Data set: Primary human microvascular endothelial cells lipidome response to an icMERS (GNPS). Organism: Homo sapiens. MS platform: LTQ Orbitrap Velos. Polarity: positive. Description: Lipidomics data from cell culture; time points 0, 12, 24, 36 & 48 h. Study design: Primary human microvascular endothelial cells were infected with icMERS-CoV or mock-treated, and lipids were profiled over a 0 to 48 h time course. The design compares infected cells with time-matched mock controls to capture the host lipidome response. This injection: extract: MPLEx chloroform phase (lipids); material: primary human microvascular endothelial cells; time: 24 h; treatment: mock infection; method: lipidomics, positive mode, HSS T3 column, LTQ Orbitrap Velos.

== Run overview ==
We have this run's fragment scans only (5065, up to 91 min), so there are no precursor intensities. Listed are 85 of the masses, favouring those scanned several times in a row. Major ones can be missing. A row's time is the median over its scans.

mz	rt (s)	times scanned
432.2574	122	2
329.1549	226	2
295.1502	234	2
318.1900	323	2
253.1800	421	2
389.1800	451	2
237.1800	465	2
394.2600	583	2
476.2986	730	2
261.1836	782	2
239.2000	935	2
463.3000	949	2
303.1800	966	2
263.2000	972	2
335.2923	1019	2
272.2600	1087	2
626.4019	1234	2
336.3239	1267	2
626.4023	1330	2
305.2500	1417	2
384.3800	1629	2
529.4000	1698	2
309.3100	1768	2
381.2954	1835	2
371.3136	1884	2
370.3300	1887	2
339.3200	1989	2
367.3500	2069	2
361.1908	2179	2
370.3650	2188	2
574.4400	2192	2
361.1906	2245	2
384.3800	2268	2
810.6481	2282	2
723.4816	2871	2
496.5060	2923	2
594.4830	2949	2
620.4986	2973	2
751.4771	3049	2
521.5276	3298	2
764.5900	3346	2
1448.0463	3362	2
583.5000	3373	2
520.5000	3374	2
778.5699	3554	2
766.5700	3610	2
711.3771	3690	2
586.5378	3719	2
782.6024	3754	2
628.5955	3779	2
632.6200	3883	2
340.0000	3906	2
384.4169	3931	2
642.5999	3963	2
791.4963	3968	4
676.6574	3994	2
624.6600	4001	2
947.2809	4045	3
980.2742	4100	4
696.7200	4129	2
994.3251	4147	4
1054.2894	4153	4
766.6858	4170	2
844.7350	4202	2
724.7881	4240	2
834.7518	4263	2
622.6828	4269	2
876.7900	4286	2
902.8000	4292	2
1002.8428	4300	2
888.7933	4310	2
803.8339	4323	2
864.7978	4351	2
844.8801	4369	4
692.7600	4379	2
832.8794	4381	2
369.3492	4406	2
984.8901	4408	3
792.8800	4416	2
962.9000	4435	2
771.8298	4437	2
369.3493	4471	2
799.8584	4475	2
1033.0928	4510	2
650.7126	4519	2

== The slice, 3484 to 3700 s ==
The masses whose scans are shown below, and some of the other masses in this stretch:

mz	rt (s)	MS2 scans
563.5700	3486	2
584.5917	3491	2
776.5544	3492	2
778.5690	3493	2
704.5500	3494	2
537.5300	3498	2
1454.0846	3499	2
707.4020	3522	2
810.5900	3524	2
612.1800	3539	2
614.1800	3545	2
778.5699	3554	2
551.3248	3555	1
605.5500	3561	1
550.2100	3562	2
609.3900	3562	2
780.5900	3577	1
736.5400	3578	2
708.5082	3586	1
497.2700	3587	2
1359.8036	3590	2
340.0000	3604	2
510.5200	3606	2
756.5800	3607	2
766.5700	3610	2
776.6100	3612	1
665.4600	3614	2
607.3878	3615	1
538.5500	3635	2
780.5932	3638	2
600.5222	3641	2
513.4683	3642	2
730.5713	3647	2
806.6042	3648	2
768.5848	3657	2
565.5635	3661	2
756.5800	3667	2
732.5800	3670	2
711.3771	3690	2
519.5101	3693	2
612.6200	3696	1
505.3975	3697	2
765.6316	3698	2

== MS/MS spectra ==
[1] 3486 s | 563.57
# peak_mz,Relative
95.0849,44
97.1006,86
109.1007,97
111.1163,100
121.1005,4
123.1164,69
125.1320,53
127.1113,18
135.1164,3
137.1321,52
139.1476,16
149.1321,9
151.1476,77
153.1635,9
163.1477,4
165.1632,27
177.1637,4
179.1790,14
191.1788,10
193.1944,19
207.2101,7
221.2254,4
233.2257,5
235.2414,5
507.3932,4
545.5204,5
By mass alone: 151.1476 C11H19+, 123.1164 C9H15+, 111.1163 C8H15+, 109.1007 C8H13+, 97.1006 C7H13+. Formula: undetermined. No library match.

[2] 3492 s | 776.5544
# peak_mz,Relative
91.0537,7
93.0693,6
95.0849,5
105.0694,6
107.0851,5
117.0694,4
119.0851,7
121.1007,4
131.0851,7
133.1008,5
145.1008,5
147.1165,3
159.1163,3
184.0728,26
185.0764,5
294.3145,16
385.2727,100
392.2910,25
Lipid PE O-40:7 (C45H78NO7P, [M+H]+), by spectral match. Sum composition; the individual chains are not resolved. Class: ether phosphatidylethanolamine.

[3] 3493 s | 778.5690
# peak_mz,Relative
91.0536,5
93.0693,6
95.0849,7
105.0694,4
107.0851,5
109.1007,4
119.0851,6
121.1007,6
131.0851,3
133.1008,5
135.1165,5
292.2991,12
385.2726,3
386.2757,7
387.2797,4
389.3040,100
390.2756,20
Assigned ions: 389.3040 C25H41O3+, 292.2991 C20H38N+, 121.1007 C9H13+, 95.0849 C7H11+. Level 3: C45H80NO7P | [M+H]+ | PE O-40:6 or isomer. Belongs to ether phosphatidylethanolamine.

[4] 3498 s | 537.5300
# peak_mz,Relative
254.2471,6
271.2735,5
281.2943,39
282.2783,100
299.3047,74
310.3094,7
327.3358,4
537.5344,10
Formula: undetermined. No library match.

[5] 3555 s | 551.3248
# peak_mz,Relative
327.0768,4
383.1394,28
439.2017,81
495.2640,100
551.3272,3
Formula: undetermined. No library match.

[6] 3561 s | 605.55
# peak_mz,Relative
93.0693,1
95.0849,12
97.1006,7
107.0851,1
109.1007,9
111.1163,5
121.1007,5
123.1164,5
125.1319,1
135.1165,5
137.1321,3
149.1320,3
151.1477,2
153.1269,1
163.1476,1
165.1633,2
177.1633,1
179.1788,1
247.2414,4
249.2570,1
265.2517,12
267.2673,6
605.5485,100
By mass alone: 135.1165 C10H15+, 123.1164 C9H15+, 109.1007 C8H13+, 97.1006 C7H13+, 95.0849 C7H11+. Formula: undetermined. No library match.

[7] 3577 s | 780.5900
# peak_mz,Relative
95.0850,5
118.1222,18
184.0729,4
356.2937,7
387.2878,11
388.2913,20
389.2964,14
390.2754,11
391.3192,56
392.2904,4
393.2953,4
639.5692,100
By mass alone: 118.1222 C6H16NO+. Formula: undetermined. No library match.

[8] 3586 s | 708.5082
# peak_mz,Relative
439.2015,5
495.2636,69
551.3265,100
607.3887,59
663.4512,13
Formula: undetermined. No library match.

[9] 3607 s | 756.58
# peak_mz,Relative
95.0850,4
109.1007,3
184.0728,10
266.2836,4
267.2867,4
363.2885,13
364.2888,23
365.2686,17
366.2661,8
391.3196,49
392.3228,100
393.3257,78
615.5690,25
Formula: undetermined. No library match.

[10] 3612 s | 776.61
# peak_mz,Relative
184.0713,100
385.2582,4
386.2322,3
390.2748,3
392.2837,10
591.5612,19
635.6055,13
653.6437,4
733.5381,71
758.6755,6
Fragments are those of a phosphatidylcholine. Mass fits PC 35:0, C43H86NO8P, as [M+H]+. Sum composition; the individual chains are not resolved.

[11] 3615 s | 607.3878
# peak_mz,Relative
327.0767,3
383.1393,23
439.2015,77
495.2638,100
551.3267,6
Formula: undetermined. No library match.

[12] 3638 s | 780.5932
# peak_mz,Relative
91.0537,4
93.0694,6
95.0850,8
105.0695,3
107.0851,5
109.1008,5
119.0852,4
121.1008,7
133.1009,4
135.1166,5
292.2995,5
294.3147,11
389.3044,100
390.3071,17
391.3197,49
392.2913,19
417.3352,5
By mass alone: 135.1166 C10H15+, 121.1008 C9H13+, 107.0851 C8H11+, 95.0850 C7H11+, 93.0694 C7H9+. Formula: undetermined. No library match.

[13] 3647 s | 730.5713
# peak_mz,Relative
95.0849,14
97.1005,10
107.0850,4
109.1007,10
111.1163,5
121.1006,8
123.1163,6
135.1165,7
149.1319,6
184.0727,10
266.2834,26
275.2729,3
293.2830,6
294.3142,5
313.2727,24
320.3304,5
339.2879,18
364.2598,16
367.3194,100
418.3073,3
Fragments: 367.3194 C23H43O3+, 313.2727 C19H37O3+, 266.2834 C18H36N+. C41H80NO7P, seen as [M+H]+: PE O-36:2. (ether phosphatidylethanolamine)

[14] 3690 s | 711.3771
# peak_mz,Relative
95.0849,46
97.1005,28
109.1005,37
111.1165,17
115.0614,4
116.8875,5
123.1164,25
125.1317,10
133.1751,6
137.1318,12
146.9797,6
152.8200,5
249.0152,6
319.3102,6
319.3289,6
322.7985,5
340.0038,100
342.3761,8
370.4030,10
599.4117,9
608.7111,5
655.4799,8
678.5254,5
By mass alone: 123.1164 C9H15+, 111.1165 C8H15+, 109.1005 C8H13+, 97.1005 C7H13+, 95.0849 C7H11+. Formula: undetermined. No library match.

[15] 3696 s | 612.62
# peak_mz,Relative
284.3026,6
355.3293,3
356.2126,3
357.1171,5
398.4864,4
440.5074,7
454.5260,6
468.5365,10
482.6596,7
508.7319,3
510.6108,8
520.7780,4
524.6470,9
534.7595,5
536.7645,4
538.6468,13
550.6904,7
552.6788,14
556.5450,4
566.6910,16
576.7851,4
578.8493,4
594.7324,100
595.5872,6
Likely inorganic or metal-containing ion. (p = 0.65)

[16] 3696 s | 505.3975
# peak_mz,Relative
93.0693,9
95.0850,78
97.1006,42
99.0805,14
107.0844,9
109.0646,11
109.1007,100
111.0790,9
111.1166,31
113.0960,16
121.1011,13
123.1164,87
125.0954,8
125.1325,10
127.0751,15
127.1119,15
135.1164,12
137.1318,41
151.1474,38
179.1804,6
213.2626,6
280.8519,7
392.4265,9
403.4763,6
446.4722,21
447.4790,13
By mass alone: 137.1318 C10H17+, 123.1164 C9H15+, 109.1007 C8H13+, 97.1006 C7H13+, 95.0850 C7H11+. Formula: undetermined. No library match.

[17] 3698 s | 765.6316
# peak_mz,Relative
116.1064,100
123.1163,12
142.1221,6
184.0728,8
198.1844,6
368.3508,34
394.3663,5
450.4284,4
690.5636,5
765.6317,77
By mass alone: 142.1221 C8H16NO+, 123.1163 C9H15+. Formula: undetermined. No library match.

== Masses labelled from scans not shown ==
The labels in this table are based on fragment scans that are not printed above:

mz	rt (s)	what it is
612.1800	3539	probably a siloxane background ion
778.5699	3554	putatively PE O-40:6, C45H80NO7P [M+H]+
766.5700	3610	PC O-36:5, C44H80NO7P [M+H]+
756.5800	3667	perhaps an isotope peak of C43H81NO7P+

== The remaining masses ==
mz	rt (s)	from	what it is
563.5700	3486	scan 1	unknown
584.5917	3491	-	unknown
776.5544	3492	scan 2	putatively PE O-40:7, C45H78NO7P [M+H]+
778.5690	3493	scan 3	tentatively PE O-40:6 or an isomer, C45H80NO7P [M+H]+
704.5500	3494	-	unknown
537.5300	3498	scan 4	unknown
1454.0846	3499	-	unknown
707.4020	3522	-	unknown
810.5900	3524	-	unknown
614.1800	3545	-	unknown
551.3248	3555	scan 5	unknown
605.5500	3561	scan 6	unknown
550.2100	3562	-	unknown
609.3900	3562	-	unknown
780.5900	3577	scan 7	unknown
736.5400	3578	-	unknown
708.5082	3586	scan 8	unknown
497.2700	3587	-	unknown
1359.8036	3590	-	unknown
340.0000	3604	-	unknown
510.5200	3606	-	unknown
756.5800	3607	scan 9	unknown
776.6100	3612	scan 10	PC 35:0, C43H86NO8P [M+H]+
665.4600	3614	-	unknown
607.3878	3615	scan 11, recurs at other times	unknown (perhaps background, or a peak's tail)
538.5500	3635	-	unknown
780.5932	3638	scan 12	unknown
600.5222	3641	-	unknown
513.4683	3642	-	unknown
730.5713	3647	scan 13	putatively PE O-36:2, C41H80NO7P [M+H]+
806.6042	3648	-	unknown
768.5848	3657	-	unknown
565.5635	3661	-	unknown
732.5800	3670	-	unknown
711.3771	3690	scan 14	unknown
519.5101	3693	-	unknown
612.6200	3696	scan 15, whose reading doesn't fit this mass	unknown
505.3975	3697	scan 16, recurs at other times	unknown (perhaps background, or a peak's tail)
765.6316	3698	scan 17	unknown